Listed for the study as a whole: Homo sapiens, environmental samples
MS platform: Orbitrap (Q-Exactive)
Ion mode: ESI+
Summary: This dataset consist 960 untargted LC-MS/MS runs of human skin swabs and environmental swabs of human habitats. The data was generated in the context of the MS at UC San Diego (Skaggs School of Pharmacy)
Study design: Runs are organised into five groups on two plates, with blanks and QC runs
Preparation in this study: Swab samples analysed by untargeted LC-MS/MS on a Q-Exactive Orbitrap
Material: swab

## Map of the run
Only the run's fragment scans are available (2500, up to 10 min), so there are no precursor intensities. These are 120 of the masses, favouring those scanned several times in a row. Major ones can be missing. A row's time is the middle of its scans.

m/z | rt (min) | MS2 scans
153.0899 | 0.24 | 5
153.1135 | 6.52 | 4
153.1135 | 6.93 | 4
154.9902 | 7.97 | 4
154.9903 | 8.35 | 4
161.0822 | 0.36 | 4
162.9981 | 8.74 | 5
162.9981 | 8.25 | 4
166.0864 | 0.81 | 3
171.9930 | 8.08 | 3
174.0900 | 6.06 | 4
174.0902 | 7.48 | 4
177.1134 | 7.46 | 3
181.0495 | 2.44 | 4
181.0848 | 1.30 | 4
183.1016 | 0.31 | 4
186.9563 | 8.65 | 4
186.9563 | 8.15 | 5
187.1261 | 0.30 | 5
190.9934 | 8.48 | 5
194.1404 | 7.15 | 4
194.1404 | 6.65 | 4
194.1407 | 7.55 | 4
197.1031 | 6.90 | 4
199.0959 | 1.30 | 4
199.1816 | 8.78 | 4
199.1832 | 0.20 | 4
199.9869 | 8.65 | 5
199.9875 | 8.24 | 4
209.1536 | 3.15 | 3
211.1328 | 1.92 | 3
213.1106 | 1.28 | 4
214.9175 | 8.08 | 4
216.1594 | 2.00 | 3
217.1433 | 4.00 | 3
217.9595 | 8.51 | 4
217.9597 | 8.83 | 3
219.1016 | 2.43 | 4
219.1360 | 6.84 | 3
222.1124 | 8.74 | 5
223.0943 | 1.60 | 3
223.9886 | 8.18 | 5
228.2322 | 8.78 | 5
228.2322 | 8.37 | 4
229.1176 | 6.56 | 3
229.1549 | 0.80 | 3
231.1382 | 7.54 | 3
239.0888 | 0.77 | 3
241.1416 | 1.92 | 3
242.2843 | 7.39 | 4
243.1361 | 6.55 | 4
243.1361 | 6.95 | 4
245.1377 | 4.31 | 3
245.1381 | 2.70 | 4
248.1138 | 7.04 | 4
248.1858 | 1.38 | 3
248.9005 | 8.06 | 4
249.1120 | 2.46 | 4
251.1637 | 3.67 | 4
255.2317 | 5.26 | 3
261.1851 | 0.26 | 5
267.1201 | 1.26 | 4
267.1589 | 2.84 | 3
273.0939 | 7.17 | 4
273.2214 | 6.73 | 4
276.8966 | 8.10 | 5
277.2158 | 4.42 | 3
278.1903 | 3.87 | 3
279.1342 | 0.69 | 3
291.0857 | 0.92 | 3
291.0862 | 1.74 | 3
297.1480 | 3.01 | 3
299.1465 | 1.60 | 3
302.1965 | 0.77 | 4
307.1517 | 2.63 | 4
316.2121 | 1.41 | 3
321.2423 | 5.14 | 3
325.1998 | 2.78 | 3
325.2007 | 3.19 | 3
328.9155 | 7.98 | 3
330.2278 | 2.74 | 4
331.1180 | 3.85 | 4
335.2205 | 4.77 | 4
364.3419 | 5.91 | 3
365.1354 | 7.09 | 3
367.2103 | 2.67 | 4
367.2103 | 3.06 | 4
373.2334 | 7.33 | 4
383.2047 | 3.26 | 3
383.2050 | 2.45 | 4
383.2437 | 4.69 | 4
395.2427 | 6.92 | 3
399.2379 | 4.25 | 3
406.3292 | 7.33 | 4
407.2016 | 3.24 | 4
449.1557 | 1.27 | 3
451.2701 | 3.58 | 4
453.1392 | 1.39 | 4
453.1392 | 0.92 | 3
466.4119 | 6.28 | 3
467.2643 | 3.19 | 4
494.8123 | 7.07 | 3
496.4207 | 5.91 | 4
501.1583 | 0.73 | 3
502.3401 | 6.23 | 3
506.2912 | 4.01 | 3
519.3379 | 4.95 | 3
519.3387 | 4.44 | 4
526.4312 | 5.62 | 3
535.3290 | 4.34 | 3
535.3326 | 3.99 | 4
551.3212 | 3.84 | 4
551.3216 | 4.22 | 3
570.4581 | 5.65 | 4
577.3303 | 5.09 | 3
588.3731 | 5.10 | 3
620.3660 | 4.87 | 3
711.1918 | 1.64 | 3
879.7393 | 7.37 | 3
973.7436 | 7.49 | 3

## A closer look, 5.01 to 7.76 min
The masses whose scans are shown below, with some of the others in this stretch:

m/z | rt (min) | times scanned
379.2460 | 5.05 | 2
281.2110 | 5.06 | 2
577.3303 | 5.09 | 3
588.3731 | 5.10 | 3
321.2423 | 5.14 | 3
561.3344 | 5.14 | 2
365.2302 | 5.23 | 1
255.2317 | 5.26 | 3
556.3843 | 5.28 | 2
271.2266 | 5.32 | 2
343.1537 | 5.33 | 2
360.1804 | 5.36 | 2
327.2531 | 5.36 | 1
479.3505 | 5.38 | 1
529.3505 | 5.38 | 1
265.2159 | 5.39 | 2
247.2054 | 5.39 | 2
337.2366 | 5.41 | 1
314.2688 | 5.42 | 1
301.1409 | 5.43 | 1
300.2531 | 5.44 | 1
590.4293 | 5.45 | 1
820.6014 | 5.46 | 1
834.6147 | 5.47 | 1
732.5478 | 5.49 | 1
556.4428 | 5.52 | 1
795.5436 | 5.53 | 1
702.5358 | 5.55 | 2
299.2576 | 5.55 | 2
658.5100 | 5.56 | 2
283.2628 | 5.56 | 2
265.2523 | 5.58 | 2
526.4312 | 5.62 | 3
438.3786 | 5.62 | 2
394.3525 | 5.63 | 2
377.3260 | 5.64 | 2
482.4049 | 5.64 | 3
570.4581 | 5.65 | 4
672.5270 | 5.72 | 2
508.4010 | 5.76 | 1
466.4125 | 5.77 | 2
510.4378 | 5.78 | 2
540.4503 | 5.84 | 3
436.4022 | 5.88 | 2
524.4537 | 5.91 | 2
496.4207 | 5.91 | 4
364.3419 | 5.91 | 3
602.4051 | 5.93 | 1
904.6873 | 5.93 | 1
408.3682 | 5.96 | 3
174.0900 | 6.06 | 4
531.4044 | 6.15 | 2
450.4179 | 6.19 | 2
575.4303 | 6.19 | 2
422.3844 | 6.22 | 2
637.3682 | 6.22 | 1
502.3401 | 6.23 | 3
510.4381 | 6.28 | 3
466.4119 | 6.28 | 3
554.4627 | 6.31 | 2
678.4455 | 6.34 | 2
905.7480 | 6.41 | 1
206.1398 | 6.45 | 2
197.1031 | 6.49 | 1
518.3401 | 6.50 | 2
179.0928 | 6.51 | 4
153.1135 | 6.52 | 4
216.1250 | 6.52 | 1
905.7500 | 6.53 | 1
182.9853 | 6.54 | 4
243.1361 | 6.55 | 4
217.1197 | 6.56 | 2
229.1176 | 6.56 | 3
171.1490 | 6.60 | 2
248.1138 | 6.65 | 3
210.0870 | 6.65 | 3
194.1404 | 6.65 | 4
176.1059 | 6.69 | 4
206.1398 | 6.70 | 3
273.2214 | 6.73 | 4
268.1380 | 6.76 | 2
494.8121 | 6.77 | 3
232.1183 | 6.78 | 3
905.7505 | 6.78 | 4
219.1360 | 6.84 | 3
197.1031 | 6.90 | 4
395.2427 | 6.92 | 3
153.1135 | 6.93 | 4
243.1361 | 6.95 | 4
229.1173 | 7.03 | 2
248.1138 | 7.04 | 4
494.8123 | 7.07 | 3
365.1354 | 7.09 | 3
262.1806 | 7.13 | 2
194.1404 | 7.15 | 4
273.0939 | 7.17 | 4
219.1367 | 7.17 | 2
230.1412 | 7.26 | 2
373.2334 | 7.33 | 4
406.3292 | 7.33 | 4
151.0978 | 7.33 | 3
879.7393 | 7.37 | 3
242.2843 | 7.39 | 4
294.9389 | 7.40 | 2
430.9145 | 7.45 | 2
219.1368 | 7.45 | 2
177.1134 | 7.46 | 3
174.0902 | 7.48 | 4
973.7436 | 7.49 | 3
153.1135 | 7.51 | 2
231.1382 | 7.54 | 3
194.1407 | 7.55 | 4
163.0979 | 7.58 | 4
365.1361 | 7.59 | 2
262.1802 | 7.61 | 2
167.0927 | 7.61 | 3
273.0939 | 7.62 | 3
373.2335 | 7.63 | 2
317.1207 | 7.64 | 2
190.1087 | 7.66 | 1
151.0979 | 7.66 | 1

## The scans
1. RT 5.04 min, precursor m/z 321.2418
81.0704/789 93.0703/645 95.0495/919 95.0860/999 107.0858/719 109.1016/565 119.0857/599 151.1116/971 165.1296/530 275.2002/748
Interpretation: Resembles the [M+H-H2O]+ spectrum of FA 18:3;O2 (m/z 293.2111); the precursor differs by +C2H4. Ion formula C20H33O3+. The formula is firmer than the structure.
Peak formulas, by exact mass: 81.0704 C6H9+; 93.0703 C7H9+; 95.0495 C6H7O+; 95.0860 C7H11+; 107.0858 C8H11+; 109.1016 C8H13+; 119.0857 C9H11+; 151.1116 C10H15O+; 275.2002 C18H27O2+

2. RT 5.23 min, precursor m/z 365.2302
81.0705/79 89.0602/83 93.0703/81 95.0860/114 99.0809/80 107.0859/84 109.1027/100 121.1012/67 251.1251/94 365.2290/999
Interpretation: The ion is C19H34NaO5+. Another ion of the same compound would help confirm this.
Peak formulas, by exact mass: 81.0705 C6H9+; 93.0703 C7H9+; 95.0860 C7H11+; 99.0809 C6H11O+; 107.0859 C8H11+; 121.1012 C9H13+; 251.1251 C12H20NaO4+; 365.2290 precursor

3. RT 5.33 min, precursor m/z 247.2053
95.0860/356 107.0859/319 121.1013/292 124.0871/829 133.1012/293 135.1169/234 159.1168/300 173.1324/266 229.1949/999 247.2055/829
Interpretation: The ion is C17H27O+.
Peak formulas, by exact mass: 95.0860 C7H11+; 107.0859 C8H11+; 121.1013 C9H13+; 133.1012 C10H13+; 135.1169 C10H15+; 159.1168 C12H15+; 173.1324 C13H17+; 229.1949 C17H25+; 247.2055 precursor

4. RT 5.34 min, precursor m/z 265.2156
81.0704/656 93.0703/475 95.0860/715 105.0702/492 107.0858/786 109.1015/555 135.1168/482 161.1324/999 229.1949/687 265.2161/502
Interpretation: The ion is C17H29O2+.
Peak formulas, by exact mass: 81.0704 C6H9+; 93.0703 C7H9+; 95.0860 C7H11+; 105.0702 C8H9+; 107.0858 C8H11+; 109.1015 C8H13+; 135.1168 C10H15+; 161.1324 C12H17+; 229.1949 C17H25+; 265.2161 precursor

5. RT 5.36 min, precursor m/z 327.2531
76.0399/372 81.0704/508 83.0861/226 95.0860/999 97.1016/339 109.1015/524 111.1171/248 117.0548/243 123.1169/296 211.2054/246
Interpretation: The ion is C19H35O4+.
Peak formulas, by exact mass: 81.0704 C6H9+; 83.0861 C6H11+; 95.0860 C7H11+; 97.1016 C7H13+; 109.1015 C8H13+; 111.1171 C8H15+; 117.0548 C5H9O3+; 123.1169 C9H15+; 211.2054 C14H27O+

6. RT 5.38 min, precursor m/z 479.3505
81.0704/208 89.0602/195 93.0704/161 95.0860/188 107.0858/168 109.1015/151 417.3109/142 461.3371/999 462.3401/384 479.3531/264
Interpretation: By mass alone: 109.1015 C8H13+, 107.0858 C8H11+, 95.0860 C7H11+, 93.0704 C7H9+, 89.0602 C4H9O2+, 81.0704 C6H9+. No formula scored well. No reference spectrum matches.

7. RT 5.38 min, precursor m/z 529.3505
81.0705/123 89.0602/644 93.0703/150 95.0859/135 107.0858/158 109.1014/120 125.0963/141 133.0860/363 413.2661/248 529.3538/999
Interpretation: By mass alone: 133.0860 C6H13O3+, 109.1014 C8H13+, 107.0858 C8H11+, 95.0859 C7H11+, 93.0703 C7H9+, 89.0602 C4H9O2+, 81.0705 C6H9+. No formula scored well. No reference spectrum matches.

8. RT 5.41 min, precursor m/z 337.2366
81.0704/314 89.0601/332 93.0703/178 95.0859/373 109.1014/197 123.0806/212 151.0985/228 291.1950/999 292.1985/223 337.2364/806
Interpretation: The ion is C20H33O4+.
Peak formulas, by exact mass: 81.0704 C6H9+; 93.0703 C7H9+; 95.0859 C7H11+; 109.1014 C8H13+; 291.1950 C18H27O3+; 337.2364 precursor

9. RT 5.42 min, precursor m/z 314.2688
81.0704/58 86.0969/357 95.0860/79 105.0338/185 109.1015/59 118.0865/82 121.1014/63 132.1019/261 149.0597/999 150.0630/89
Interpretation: Ion C18H36NO3+, likely [M+H]+ of C18H35NO3; structure open.

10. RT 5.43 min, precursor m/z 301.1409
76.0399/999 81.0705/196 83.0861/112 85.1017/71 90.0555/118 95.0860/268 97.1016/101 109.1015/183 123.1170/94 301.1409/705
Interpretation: Tentative composition C16H22NaO4+. A better scan would help confirm this.

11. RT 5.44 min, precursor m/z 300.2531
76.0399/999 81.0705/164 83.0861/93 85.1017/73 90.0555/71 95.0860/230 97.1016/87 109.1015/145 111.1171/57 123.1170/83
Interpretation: Ion C17H34NO3+, likely [M+H]+ of C17H33NO3; structure open. Likely class: Carboxylic acids and derivatives.
Peak formulas, by exact mass: 76.0399 C2H6NO2+; 81.0705 C6H9+; 83.0861 C6H11+; 85.1017 C6H13+; 90.0555 C3H8NO2+; 95.0860 C7H11+; 97.1016 C7H13+; 109.1015 C8H13+; 111.1171 C8H15+; 123.1170 C9H15+

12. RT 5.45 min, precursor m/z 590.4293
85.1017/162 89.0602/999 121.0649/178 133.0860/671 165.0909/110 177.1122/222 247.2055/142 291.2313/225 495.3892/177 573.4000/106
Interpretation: Tentatively CCCCCCCCCc1ccc(OCCOCCOCCOCCOCCOCCOCCOCCO)cc1 or a related isomer (C31H56O9, [M+NH4]+). Likely class: Phenol ethers.
Structure candidates for C31H56O9 [M+NH4]+, most likely first: 34% CCCCCCCCCc1ccc(OCCOCCOCCOCCOCCOCCOCCOCCO)cc1; 7% CCCCCCCCCc1ccccc1OCCOCCOCCOCCOCCOCCOCCOCCO; 4% CCCCCCC(C)(C)c1ccc(OCCOCCOCCOCCOCCOCCOCCOCCO)cc1; 55% not listed
Peak formulas, by exact mass: 85.1017 C6H13+; 121.0649 C8H9O+; 165.0909 C10H13O2+; 247.2055 C17H27O+; 291.2313 C19H31O2+; 495.3892 C26H55O8+; 573.4000 C31H57O9+

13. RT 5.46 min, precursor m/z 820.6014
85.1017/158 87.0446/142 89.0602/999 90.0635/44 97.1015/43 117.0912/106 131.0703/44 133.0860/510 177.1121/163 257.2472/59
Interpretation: Ion C40H86NO15+, likely [M+NH4]+ of C40H82O15; structure open.
Peak formulas, by exact mass: 85.1017 C6H13+; 87.0446 C4H7O2+; 89.0602 C4H9O2+; 97.1015 C7H13+; 117.0912 C6H13O2+; 131.0703 C6H11O3+; 133.0860 C6H13O3+; 177.1121 C8H17O4+; 257.2472 C16H33O2+

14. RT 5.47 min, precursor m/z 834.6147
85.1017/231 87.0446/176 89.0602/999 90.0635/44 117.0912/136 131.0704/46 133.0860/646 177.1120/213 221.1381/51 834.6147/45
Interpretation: Tentatively CCCCCCCCCCCCCOCCOCCOCCOCCOCCOCCOCCOCCOCCOCCOCCOCCOCCOCCO or a related isomer (C41H84O15, [M+NH4]+). Likely class: Organooxygen compounds.
Structure candidates for C41H84O15 [M+NH4]+, most likely first: 37% CCCCCCCCCCCCCOCCOCCOCCOCCOCCOCCOCCOCCOCCOCCOCCOCCOCCOCCO; 5% CC(C)CCCCCCCCCCOCCOCCOCCOCCOCCOCCOCCOCCOCCOCCOCCOCCOCCOCCO; 58% not listed
Peak formulas, by exact mass: 85.1017 C6H13+; 87.0446 C4H7O2+; 89.0602 C4H9O2+; 117.0912 C6H13O2+; 131.0704 C6H11O3+; 133.0860 C6H13O3+; 177.1120 C8H17O4+; 221.1381 C10H21O5+; 834.6147 precursor

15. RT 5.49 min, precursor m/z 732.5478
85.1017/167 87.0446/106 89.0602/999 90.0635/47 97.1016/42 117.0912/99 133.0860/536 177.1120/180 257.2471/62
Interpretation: Tentatively CCCCCCCCCCCCOCCOCCOCCOCCOCCOCCOCCOCCOCCOCCOCCOCCO or a related isomer (C36H74O13, [M+NH4]+). Likely class: Organooxygen compounds.
Peak formulas, by exact mass: 85.1017 C6H13+; 87.0446 C4H7O2+; 89.0602 C4H9O2+; 97.1016 C7H13+; 117.0912 C6H13O2+; 133.0860 C6H13O3+; 177.1120 C8H17O4+; 257.2471 C16H33O2+

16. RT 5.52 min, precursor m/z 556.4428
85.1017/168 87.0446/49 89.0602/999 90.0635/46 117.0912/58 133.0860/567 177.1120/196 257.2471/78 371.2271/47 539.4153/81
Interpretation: Tentatively Octaethylene glycol monododecyl ether, CCCCCCCCCCCCOCCOCCOCCOCCOCCOCCOCCOCCO or a related isomer (C28H58O9, [M+NH4]+). Likely class: Organooxygen compounds.
Peak formulas, by exact mass: 85.1017 C6H13+; 87.0446 C4H7O2+; 89.0602 C4H9O2+; 117.0912 C6H13O2+; 133.0860 C6H13O3+; 177.1120 C8H17O4+; 257.2471 C16H33O2+; 371.2271 C16H35O9+; 539.4153 C28H59O9+

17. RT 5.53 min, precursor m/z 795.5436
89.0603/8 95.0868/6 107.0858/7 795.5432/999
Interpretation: Ion C39H80NaO14+, likely [M+Na]+ of C39H80O14; structure open. Likely class: Organooxygen compounds. Another ion of the same compound would help confirm this.
Peak formulas, by exact mass: 89.0603 C4H9O2+; 107.0858 C8H11+; 795.5432 precursor

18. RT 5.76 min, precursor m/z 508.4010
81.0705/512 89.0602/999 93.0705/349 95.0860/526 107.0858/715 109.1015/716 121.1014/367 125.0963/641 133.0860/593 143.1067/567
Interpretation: The ion is C30H54NO5+.
Peak formulas, by exact mass: 81.0705 C6H9+; 93.0705 C7H9+; 95.0860 C7H11+; 107.0858 C8H11+; 109.1015 C8H13+; 121.1014 C9H13+; 143.1067 C8H15O2+

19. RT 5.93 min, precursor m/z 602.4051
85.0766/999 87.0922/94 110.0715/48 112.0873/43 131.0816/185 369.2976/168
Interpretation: By mass alone: 131.0816 C5H11N2O2+, 87.0922 C4H11N2+, 85.0766 C4H9N2+. No formula scored well. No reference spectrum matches.

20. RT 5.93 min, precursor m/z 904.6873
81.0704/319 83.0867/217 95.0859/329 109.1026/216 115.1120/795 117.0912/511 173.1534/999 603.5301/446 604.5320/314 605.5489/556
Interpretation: By mass alone: 173.1534 C10H21O2+, 117.0912 C6H13O2+, 115.1120 C7H15O+, 95.0859 C7H11+, 81.0704 C6H9+. No formula scored well. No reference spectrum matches.

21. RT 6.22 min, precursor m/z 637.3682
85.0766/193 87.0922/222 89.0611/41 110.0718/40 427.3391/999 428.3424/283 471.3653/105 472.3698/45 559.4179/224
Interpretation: By mass alone: 87.0922 C4H11N2+, 85.0766 C4H9N2+. No formula scored well. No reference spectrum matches.

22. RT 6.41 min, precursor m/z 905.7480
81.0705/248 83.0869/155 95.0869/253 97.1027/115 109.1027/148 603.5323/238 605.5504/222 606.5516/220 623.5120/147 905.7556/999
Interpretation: Tentative composition C57H100NaO6+. The selected precursor is its M+2 isotope peak.

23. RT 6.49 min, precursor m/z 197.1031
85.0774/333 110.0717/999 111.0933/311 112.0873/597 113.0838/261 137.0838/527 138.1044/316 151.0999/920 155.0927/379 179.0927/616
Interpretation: Ion C8H13N4O2+, likely [M+H]+ of C8H12N4O2; structure open.

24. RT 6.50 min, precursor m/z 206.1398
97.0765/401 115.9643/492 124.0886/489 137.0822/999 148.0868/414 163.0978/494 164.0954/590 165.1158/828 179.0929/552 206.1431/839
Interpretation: By mass alone: 163.0978 C8H11N4+, 148.0868 C8H10N3+, 137.0822 C6H9N4+, 97.0765 C5H9N2+. No formula scored well. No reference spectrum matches.

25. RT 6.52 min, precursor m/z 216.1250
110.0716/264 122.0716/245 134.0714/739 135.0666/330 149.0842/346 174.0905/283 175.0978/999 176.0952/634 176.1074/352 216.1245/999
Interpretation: Tentative composition C11H14N5+. This spectrum alone may not be enough to confirm it.

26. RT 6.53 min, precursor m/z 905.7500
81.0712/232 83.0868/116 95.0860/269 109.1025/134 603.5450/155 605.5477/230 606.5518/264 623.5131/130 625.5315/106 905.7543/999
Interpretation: Tentative composition C57H100NaO6+. The selected precursor is its M+2 isotope peak.

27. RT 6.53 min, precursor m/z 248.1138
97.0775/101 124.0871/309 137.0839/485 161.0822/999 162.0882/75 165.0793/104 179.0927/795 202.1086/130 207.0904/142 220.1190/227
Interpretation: Tentative composition C11H14N5O2+.
Peak formulas, by exact mass: 124.0871 C6H10N3+; 137.0839 C8H11NO+•; 161.0822 C8H9N4+; 165.0793 C9H11NO2+•; 179.0927 C8H11N4O+; 202.1086 C10H12N5+; 220.1190 C10H14N5O+

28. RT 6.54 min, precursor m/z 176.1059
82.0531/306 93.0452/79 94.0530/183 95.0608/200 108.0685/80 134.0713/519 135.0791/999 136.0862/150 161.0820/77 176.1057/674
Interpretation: By mass alone: 161.0820 C8H9N4+, 134.0713 C7H8N3+. No formula scored well. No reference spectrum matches.

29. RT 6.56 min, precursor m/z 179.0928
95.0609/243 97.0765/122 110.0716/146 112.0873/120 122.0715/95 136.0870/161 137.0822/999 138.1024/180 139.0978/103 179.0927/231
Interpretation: Ion C8H11N4O+, likely [M+H]+ of C8H10N4O; structure open.
Peak formulas, by exact mass: 95.0609 C5H7N2+; 97.0765 C5H9N2+; 110.0716 C5H8N3+; 112.0873 C5H10N3+; 122.0715 C6H8N3+; 136.0870 C7H10N3+; 137.0822 C6H9N4+; 179.0927 precursor

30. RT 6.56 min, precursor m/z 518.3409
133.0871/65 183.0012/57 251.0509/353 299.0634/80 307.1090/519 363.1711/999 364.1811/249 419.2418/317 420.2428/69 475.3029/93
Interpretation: Tentative composition C30H49NO4P+.
Peak formulas, by exact mass: 307.1090 C16H20O4P+; 363.1711 C20H28O4P+; 364.1811 C20H29O4P+•

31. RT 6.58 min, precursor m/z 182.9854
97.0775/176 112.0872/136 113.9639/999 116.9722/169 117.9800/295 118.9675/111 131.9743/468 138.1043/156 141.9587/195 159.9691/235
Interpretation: Reads as inorganic or metal-containing ion.

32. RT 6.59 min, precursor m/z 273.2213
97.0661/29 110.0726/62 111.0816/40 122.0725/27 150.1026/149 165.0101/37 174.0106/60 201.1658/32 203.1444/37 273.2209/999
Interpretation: Tentative composition C19H29O+. A better scan would help confirm this.

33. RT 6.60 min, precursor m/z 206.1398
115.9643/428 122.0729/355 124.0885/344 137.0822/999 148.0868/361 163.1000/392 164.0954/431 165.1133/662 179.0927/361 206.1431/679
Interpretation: By mass alone: 165.1133 C8H13N4+, 148.0868 C8H10N3+, 137.0822 C6H9N4+. No formula scored well. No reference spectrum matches.

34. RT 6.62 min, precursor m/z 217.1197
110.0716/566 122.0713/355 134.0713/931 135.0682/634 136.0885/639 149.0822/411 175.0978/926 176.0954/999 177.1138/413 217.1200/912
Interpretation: Tentative composition C10H13N6+. A better scan would help confirm this.

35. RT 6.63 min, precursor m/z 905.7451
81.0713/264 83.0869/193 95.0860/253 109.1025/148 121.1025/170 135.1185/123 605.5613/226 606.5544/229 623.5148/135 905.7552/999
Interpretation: Tentative composition C57H100NaO6+. The selected precursor is its M+2 isotope peak.

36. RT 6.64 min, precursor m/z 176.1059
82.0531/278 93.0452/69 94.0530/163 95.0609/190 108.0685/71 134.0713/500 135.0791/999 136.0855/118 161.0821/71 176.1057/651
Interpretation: By mass alone: 161.0821 C8H9N4+, 134.0713 C7H8N3+. No formula scored well. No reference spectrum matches.

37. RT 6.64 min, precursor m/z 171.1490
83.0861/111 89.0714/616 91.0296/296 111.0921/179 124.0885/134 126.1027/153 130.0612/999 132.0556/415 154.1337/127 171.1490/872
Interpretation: Tentative composition C9H19N2O+. A better scan would help confirm this.

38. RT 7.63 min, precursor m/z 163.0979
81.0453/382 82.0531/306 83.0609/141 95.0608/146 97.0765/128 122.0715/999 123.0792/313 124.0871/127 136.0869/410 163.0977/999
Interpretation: The ion is C8H11N4+.
Peak formulas, by exact mass: 81.0453 C4H5N2+; 83.0609 C4H7N2+; 95.0608 C5H7N2+; 97.0765 C5H9N2+; 122.0715 C6H8N3+; 124.0871 C6H10N3+; 136.0869 C7H10N3+; 163.0977 precursor

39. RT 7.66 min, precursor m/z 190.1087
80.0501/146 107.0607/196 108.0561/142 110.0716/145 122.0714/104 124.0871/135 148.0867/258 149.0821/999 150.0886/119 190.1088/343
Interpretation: The ion is C9H12N5+.
Peak formulas, by exact mass: 80.0501 C5H6N+; 107.0607 C6H7N2+; 108.0561 C5H6N3+; 110.0716 C5H8N3+; 122.0714 C6H8N3+; 124.0871 C6H10N3+; 148.0867 C8H10N3+; 149.0821 C7H9N4+; 190.1088 precursor

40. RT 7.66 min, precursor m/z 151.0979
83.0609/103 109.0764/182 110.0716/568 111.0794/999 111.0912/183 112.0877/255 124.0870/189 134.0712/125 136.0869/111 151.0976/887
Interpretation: The ion is C7H11N4+.
Peak formulas, by exact mass: 83.0609 C4H7N2+; 109.0764 C6H9N2+; 110.0716 C5H8N3+; 111.0912 C6H11N2+; 112.0877 C5H10N3+; 124.0870 C6H10N3+; 134.0712 C7H8N3+; 151.0976 precursor

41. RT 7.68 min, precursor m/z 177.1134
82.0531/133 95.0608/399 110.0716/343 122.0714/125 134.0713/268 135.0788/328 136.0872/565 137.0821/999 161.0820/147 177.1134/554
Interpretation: The ion is C9H13N4+.
Peak formulas, by exact mass: 95.0608 C5H7N2+; 110.0716 C5H8N3+; 122.0714 C6H8N3+; 134.0713 C7H8N3+; 135.0788 C7H9N3+•; 136.0872 C7H10N3+; 137.0821 C6H9N4+; 161.0820 C8H9N4+; 177.1134 precursor

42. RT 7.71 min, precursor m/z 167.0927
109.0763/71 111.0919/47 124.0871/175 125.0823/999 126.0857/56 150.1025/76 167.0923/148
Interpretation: Ion C7H11N4O+, likely [M+H]+ of C7H10N4O; structure open. Likely class: Organonitrogen compounds.
Structure candidates for C7H10N4O [M+H]+, most likely first: 6% CC(=O)Nc1nc(C)nc(C)n1 (in silico); 5% CC(=O)Nc1nnc(C)c(C)n1 (in silico); 4% N-[6-(methylamino)pyrimidin-4-yl]acetamide, CNc1cc(NC(C)=O)ncn1; 85% not listed
Peak formulas, by exact mass: 109.0763 C6H9N2+; 111.0919 C6H11N2+; 124.0871 C6H10N3+; 125.0823 C5H9N4+; 167.0923 precursor

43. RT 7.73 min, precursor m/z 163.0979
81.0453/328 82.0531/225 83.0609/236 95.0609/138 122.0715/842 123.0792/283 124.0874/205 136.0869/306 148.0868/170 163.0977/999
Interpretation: The ion is C8H11N4+.
Peak formulas, by exact mass: 81.0453 C4H5N2+; 83.0609 C4H7N2+; 95.0609 C5H7N2+; 122.0715 C6H8N3+; 124.0874 C6H10N3+; 136.0869 C7H10N3+; 163.0977 precursor

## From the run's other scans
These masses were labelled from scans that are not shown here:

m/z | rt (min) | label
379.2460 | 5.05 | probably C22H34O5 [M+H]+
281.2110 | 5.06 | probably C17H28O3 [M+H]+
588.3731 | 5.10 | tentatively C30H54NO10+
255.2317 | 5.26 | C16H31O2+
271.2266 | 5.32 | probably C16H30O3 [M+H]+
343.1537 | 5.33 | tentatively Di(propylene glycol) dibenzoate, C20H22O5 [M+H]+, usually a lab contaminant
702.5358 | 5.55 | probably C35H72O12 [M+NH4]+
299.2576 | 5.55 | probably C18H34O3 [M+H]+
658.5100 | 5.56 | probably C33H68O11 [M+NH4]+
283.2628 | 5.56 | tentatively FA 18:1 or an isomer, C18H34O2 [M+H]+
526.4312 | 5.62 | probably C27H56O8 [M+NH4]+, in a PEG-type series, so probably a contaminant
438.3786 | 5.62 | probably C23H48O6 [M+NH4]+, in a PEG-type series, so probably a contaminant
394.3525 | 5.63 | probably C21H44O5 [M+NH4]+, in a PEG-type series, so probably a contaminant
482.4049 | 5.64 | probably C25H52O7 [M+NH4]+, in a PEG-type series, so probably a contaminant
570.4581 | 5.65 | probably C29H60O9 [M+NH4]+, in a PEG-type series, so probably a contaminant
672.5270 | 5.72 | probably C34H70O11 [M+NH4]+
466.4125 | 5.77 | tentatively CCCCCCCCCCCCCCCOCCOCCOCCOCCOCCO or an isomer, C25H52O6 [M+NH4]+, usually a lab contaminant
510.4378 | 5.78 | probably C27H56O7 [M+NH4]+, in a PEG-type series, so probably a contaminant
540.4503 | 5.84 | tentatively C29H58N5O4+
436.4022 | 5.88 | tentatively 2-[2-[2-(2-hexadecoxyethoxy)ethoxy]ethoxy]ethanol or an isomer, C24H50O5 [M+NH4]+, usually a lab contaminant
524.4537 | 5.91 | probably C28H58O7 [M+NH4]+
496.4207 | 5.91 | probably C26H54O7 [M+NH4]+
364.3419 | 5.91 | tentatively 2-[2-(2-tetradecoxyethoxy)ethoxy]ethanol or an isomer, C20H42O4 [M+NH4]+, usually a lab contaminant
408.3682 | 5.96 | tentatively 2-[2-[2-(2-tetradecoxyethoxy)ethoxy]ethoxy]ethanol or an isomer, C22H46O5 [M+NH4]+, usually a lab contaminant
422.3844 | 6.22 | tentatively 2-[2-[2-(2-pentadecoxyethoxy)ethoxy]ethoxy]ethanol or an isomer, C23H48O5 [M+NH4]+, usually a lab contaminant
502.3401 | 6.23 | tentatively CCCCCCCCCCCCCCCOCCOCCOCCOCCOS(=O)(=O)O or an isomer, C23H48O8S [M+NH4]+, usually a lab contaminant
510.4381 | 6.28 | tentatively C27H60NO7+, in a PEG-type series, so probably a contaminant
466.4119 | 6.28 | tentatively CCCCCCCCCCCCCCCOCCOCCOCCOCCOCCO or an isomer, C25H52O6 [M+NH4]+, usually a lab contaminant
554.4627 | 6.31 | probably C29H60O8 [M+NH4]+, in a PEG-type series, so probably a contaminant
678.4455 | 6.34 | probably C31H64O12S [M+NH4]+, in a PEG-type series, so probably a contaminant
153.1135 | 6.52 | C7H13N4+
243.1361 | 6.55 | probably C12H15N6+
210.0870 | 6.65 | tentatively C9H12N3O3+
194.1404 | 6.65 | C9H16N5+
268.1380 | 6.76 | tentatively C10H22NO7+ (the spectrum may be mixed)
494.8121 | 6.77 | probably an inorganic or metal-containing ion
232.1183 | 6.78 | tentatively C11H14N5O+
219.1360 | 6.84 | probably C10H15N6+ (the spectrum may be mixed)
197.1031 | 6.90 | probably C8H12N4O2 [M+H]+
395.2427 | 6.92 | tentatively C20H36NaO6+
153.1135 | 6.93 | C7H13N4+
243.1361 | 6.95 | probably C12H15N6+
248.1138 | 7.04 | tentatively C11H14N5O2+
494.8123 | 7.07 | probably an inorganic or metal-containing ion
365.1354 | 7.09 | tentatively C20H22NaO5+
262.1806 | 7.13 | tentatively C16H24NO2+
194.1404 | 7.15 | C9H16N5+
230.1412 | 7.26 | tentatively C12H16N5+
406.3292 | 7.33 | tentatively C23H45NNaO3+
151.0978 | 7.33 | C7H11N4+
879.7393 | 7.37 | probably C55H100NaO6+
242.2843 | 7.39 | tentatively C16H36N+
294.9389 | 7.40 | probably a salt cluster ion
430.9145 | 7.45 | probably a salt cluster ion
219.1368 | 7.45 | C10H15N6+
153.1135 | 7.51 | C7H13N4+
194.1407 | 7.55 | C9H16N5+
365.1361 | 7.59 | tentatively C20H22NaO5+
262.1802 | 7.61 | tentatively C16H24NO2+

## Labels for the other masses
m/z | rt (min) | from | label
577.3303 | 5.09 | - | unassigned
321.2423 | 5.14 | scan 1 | C20H33O3+
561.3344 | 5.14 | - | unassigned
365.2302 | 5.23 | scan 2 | probably C19H34NaO5+
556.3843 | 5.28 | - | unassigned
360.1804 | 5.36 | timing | probably [M+NH4]+ of the molecule that gives 343.1537 (tentatively Di(propylene glycol) dibenzoate), usually a lab contaminant
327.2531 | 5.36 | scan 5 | C19H35O4+
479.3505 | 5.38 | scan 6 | unassigned
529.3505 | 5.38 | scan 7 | unassigned
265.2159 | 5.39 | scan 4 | C17H29O2+
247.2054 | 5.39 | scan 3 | C17H27O+
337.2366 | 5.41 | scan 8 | C20H33O4+
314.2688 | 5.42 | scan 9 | probably C18H35NO3 [M+H]+
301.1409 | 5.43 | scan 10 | tentatively C16H22NaO4+
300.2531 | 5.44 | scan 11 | probably C17H33NO3 [M+H]+
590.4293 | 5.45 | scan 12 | tentatively CCCCCCCCCc1ccc(OCCOCCOCCOCCOCCOCCOCCOCCO)cc1 or an isomer, C31H56O9 [M+NH4]+, usually a lab contaminant
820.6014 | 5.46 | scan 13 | probably C40H82O15 [M+NH4]+, in a PEG-type series, so probably a contaminant
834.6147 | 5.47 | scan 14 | tentatively CCCCCCCCCCCCCOCCOCCOCCOCCOCCOCCOCCOCCOCCOCCOCCOCCOCCOCCO or an isomer, C41H84O15 [M+NH4]+, usually a lab contaminant
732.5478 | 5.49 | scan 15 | tentatively CCCCCCCCCCCCOCCOCCOCCOCCOCCOCCOCCOCCOCCOCCOCCOCCO or an isomer, C36H74O13 [M+NH4]+, usually a lab contaminant
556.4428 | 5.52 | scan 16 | tentatively Octaethylene glycol monododecyl ether or an isomer, C28H58O9 [M+NH4]+, usually a lab contaminant
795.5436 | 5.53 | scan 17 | probably C39H80O14 [M+Na]+
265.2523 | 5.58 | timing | probably [M+H-H2O]+ of the molecule that gives 283.2628 (tentatively FA 18:1 or an isomer)
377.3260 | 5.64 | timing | probably [M+H]+ of the molecule that gives 394.3525 (C21H44O5), in a PEG-type series, so probably a contaminant
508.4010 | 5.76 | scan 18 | C30H54NO5+
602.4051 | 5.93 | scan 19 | unassigned
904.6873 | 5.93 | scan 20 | unassigned
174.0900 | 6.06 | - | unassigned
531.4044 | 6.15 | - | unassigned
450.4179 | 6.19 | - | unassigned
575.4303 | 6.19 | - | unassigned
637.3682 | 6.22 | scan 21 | unassigned
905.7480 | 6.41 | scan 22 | perhaps an isotope peak of C57H100NaO6+
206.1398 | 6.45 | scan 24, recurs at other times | unassigned (perhaps background, or a peak's tail)
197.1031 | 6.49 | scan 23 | probably C8H12N4O2 [M+H]+
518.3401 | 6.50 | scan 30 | tentatively C30H49NO4P+
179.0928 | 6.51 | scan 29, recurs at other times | probably C8H10N4O [M+H]+ (perhaps background, or a peak's tail)
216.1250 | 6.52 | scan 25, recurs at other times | tentatively C11H14N5+ (perhaps background, or a peak's tail)
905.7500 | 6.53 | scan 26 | perhaps an isotope peak of C57H100NaO6+
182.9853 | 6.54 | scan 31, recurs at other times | probably an inorganic or metal-containing ion (perhaps background, or a peak's tail)
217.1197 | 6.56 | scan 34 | tentatively C10H13N6+
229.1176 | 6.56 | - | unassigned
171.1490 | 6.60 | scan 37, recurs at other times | tentatively C9H19N2O+ (perhaps background, or a peak's tail)
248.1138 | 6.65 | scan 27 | tentatively C11H14N5O2+
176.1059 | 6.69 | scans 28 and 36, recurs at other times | unassigned (perhaps background, or a peak's tail)
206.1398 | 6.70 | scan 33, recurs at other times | unassigned (perhaps background, or a peak's tail)
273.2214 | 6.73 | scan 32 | tentatively C19H29O+
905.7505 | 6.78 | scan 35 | perhaps an isotope peak of C57H100NaO6+
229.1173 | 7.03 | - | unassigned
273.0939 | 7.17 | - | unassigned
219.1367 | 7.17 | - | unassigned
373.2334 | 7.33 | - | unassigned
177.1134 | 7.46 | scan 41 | C9H13N4+
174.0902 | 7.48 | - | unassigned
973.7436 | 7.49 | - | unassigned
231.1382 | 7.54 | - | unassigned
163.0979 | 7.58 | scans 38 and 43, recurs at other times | C8H11N4+ (perhaps background, or a peak's tail)
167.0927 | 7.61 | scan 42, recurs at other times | probably C7H10N4O [M+H]+ (perhaps background, or a peak's tail)
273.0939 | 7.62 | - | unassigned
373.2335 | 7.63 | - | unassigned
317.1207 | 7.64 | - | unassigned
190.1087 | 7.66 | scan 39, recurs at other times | C9H12N5+ (perhaps background, or a peak's tail)
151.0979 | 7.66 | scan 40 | C7H11N4+

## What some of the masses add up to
- At 5.33 min, 2 masses probably come from one molecule, tentatively Di(propylene glycol) dibenzoate (C20H22O5), usually a lab contaminant: 343.1537 [M+H]+ and 360.1804 [M+NH4]+.
- At 5.56 min, 2 masses probably come from one molecule, tentatively FA 18:1 or an isomer (C18H34O2): 283.2628 [M+H]+ and 265.2523 [M+H-H2O]+.
- At 5.63 min, 2 masses probably come from one molecule, C21H44O5, in a PEG-type series, so probably a contaminant: 394.3525 [M+NH4]+ and 377.3260 [M+H]+.